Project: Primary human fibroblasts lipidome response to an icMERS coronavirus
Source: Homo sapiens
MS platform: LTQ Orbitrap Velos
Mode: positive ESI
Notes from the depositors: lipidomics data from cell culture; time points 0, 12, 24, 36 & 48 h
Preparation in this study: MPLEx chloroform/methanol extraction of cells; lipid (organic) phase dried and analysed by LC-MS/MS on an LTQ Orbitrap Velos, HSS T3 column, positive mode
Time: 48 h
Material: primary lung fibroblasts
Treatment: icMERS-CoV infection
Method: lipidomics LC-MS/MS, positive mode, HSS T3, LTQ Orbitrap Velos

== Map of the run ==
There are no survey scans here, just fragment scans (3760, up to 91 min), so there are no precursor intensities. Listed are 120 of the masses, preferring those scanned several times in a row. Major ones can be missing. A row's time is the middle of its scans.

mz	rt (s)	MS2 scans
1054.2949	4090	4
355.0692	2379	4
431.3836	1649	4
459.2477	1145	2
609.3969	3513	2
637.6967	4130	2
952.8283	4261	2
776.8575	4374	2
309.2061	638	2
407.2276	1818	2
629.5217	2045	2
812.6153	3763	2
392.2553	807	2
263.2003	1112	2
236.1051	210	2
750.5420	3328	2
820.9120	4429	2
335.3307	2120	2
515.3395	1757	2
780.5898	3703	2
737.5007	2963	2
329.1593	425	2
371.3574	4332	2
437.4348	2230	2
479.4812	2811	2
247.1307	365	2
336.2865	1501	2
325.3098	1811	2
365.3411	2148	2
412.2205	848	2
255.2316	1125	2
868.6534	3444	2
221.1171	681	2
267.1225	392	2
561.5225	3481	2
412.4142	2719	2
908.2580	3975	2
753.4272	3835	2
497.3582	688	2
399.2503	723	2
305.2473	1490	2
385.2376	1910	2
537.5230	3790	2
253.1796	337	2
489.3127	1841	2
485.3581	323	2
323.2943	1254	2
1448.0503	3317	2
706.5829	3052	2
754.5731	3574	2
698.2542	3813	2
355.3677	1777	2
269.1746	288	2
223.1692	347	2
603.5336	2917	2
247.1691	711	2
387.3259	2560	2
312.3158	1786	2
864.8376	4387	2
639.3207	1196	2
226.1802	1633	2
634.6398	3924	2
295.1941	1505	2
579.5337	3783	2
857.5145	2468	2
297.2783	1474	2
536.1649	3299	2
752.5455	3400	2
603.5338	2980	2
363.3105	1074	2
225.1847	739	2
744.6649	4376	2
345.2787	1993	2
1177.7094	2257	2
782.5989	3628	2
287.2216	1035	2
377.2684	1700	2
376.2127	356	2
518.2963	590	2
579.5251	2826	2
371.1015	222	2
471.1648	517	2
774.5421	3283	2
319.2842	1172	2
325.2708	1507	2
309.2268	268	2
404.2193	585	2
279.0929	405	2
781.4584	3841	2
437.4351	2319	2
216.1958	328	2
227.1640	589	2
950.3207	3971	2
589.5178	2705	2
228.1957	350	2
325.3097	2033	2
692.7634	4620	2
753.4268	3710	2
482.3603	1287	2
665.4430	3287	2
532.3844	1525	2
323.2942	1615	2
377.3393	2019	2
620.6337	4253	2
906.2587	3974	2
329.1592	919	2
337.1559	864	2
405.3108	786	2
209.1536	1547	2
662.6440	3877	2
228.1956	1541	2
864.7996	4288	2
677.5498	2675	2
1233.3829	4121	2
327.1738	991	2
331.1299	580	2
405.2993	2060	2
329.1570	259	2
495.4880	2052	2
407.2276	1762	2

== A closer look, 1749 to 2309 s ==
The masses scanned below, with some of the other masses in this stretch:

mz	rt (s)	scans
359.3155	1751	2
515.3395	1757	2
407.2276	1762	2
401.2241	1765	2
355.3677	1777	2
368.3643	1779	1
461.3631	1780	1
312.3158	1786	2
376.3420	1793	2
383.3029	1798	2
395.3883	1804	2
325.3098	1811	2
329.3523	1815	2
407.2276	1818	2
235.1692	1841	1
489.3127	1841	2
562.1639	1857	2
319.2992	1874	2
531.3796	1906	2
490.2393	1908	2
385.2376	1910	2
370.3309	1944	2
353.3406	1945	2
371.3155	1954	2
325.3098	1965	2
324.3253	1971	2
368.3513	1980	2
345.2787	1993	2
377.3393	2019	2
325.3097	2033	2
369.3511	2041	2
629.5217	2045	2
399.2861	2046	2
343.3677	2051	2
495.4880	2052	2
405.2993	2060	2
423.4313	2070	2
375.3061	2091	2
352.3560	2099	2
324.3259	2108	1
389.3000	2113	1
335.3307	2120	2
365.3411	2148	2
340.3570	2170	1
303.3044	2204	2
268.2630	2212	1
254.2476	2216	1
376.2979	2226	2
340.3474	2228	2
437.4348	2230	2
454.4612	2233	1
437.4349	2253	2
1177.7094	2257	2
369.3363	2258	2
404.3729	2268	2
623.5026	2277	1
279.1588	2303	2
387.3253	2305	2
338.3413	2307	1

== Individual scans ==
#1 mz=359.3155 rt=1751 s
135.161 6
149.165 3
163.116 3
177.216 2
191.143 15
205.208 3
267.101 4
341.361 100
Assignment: Tentative composition C21H43O4+. This ion alone may not settle the call. Some main peaks are unassigned, so the spectrum may be mixed.

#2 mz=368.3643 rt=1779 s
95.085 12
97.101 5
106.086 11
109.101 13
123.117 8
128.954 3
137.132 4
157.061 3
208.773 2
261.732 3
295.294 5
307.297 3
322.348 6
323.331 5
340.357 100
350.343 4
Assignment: Fragments with one fitting formula: 123.117 C9H15+, 109.101 C8H13+, 106.086 C4H12NO2+, 95.085 C7H11+. Candidate ion formulas, none certain: C22H46N3O+, score 0.16. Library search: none.

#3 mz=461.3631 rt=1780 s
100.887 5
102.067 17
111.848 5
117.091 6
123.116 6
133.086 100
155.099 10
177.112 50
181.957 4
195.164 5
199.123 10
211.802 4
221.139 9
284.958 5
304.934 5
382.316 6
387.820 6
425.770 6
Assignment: Fragments with one fitting formula: 133.086 C6H13O3+, 123.116 C9H15+, 117.091 C6H13O2+. Candidate ion formulas, none certain: C29H49O4+, score 0.46. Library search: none.

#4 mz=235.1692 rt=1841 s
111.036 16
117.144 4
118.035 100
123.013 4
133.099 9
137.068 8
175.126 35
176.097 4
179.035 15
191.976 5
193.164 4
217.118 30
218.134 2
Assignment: Tentative composition C15H23O2+. A better scan would help confirm this. Some main peaks are unassigned, so the spectrum may be mixed.

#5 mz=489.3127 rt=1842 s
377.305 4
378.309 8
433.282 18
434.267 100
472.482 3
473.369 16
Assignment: Tentative composition C29H46O4P+. A better scan would help confirm this. Some main peaks are unassigned, so the spectrum may be mixed.

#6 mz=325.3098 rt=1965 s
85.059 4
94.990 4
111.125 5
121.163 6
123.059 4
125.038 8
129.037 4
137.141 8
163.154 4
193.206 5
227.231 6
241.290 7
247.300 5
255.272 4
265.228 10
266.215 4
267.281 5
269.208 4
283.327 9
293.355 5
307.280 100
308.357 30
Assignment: The ion is C21H41O2+. A better scan would help confirm this. Some main peaks are unassigned, so the spectrum may be mixed.

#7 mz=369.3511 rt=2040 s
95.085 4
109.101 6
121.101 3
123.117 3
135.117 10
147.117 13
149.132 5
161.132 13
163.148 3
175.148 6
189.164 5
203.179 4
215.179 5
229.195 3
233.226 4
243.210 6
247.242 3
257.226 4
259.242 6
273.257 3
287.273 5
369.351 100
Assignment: Assigned ions: 161.132 C12H17+, 147.117 C11H15+, 135.117 C10H15+. The ion is C27H45+. (p = 1.00) Likely class: Steroids and steroid derivatives.

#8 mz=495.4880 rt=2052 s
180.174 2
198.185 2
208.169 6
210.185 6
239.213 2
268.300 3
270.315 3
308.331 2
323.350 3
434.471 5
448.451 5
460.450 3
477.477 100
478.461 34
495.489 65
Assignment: Peaks explained: 478.461 C31H60NO2+, 477.477 C31H61N2O+, 210.185 C13H24NO+, 208.169 C13H22NO+. C31H63N2O2+; most likely C31H62N2O2 as [M+H]+. No structure assigned. (p = 0.92)

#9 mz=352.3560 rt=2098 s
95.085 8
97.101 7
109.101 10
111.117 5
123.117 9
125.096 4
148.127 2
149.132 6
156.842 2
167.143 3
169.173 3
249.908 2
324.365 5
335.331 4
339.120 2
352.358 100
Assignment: Fragment formulas: 149.132 C11H17+, 123.117 C9H15+, 111.117 C8H15+, 109.101 C8H13+, 97.101 C7H13+, 95.085 C7H11+. The ion is C23H46NO+. (p = 0.94)

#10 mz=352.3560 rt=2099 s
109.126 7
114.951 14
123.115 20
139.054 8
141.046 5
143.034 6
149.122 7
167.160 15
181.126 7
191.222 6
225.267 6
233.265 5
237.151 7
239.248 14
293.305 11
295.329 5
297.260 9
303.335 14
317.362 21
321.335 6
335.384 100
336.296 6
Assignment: The ion is C23H46NO+. A better scan would help confirm this. Some main peaks are unassigned, so the spectrum may be mixed.

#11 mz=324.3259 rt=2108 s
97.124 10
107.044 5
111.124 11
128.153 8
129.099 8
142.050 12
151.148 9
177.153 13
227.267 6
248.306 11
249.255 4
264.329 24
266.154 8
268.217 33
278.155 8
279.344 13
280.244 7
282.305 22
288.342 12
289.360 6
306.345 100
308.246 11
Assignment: Fragments with one fitting formula: 151.148 C11H19+. No confident formula. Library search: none.

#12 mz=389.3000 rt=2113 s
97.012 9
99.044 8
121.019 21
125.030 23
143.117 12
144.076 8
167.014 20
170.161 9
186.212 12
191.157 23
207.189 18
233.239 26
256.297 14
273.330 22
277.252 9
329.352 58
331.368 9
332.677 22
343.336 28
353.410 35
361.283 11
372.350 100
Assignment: Fragments with one fitting formula: 144.076 C5H10N3O2+, 99.044 C5H7O2+. No confident formula. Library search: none.

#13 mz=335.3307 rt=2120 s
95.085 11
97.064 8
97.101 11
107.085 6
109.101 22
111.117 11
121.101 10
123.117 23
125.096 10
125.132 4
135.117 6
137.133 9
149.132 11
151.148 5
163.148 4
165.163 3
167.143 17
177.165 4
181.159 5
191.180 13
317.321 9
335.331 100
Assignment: Assigned product ions: 123.117 C9H15+, 109.101 C8H13+. The ion is C23H43O+. (p = 1.00)

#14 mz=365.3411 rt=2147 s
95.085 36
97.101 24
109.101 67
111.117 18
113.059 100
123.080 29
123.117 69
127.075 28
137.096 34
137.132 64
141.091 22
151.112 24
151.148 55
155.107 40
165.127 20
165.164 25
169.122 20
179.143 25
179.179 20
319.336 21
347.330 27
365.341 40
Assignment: Peaks explained: 137.132 C10H17+, 123.117 C9H15+, 113.059 C6H9O2+, 109.101 C8H13+. The ion is C24H45O2+. (p = 0.96)

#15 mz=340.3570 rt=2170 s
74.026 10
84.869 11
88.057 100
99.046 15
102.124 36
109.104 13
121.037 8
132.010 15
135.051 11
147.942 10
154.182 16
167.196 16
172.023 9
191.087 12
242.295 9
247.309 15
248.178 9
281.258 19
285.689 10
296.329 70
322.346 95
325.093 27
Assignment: Losses from the precursor: H2O to 322.346. Tentative composition C22H46NO+. Some main peaks are unassigned, so the spectrum may be mixed.

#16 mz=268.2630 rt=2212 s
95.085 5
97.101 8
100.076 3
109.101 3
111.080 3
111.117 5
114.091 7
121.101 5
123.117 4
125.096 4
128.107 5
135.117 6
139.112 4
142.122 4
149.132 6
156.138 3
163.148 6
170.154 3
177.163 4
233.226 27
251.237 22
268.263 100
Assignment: Fragment formulas: 251.237 C17H31O+, 233.226 C17H29+, 135.117 C10H15+, 128.107 C7H14NO+, 114.091 C6H12NO+, 97.101 C7H13+. The ion is C17H34NO+. (p = 0.98)

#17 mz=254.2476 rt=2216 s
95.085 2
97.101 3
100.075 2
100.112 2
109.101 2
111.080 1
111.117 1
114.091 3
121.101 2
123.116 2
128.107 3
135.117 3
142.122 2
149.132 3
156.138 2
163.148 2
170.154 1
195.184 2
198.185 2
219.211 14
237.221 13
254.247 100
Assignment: Fragments: 237.221 C16H29O+, 219.211 C16H27+, 135.117 C10H15+, 128.107 C7H14NO+, 114.091 C6H12NO+, 97.101 C7H13+. C16H32NO+; most likely C16H31NO as [M+H]+. No structure assigned. (p = 0.91) Likely class: Fatty Acyls.

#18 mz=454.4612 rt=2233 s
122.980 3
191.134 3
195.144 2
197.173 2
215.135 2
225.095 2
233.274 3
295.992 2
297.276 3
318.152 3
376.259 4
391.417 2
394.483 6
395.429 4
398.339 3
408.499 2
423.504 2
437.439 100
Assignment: Tentative composition C29H60NO2+.

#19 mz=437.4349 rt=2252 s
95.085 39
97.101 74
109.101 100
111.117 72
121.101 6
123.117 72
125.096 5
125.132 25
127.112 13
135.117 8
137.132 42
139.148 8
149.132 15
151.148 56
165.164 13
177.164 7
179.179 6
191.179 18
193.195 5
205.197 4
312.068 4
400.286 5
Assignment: Fragment formulas: 109.101 C8H13+, 97.101 C7H13+. The ion is C29H57O2+. (p = 0.96)

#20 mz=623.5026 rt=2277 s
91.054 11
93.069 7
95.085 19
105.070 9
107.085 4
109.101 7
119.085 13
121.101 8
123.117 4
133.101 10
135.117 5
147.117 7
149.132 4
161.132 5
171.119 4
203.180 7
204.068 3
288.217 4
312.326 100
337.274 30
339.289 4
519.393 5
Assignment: Fragments with one fitting formula: 133.101 C10H13+, 119.085 C9H11+, 105.070 C8H9+, 95.085 C7H11+, 91.054 C7H7+. No confident formula. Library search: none.

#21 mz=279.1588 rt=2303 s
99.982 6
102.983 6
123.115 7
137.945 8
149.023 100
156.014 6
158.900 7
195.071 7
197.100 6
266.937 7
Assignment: C16H23O4+; most likely C16H22O4 as [M+H]+. No structure assigned. (p = 0.97) Likely class: Benzene and substituted derivatives.

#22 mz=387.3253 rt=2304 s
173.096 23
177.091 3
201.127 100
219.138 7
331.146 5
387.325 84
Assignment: Peaks explained: 219.138 C14H19O2+, 201.127 C14H17O+, 173.096 C12H13O+. Tentative composition C26H43O2+. (p = 0.64)

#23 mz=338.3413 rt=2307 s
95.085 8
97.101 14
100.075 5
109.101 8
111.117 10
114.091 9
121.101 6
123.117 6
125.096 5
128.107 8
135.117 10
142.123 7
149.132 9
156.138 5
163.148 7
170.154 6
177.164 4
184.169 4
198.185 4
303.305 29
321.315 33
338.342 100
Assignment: [M+H]+ of FA 22:1 amide, C22H43NO; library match, given at the level the spectrum supports. Compound class: fatty acid amide.

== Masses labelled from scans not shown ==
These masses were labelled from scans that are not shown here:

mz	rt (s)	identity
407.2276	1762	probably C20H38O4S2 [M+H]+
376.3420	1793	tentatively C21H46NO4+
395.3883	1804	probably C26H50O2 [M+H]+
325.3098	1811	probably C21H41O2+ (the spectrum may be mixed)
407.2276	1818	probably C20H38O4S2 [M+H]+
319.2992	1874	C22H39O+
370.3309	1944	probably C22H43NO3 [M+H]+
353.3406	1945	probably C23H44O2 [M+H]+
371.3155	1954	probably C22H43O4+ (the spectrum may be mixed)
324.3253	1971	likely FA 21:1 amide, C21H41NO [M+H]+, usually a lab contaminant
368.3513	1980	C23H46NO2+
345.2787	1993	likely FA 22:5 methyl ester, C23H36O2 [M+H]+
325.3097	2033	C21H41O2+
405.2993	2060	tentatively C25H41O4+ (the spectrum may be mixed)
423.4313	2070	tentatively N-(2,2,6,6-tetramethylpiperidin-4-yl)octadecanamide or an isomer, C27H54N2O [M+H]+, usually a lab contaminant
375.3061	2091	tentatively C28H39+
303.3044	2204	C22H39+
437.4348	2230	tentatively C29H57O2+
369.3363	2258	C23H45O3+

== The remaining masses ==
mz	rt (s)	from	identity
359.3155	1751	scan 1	tentatively C21H43O4+ (the spectrum may be mixed)
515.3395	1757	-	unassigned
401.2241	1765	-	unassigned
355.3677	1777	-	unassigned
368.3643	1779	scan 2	unassigned
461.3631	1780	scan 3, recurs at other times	unassigned (perhaps background, or a peak's tail)
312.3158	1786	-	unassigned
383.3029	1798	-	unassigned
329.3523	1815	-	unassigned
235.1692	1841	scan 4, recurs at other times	tentatively C15H23O2+ (the spectrum may be mixed) (perhaps background, or a peak's tail)
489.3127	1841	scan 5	tentatively C29H46O4P+ (the spectrum may be mixed)
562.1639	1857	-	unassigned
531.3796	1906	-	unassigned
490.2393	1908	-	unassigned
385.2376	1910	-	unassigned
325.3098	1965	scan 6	probably C21H41O2+ (the spectrum may be mixed)
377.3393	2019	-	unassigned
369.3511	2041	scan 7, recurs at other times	C27H45+ (perhaps background, or a peak's tail)
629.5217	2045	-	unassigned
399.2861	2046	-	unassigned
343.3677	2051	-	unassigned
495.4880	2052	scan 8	probably C31H62N2O2 [M+H]+
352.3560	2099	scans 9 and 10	C23H46NO+
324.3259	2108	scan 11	unassigned
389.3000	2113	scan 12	unassigned
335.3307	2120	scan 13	C23H43O+
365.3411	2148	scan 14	C24H45O2+
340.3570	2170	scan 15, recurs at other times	tentatively C22H46NO+ (the spectrum may be mixed) (perhaps background, or a peak's tail)
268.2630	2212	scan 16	C17H34NO+
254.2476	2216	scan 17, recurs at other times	probably C16H31NO [M+H]+ (perhaps background, or a peak's tail)
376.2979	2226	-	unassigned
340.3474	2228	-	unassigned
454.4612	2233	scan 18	tentatively C29H60NO2+
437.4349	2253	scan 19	C29H57O2+
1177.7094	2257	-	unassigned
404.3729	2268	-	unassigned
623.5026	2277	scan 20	unassigned
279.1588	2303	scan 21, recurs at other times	probably C16H22O4 [M+H]+ (perhaps background, or a peak's tail)
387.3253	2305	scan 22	tentatively C26H43O2+
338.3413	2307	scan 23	putatively FA 22:1 amide, C22H43NO [M+H]+, usually a lab contaminant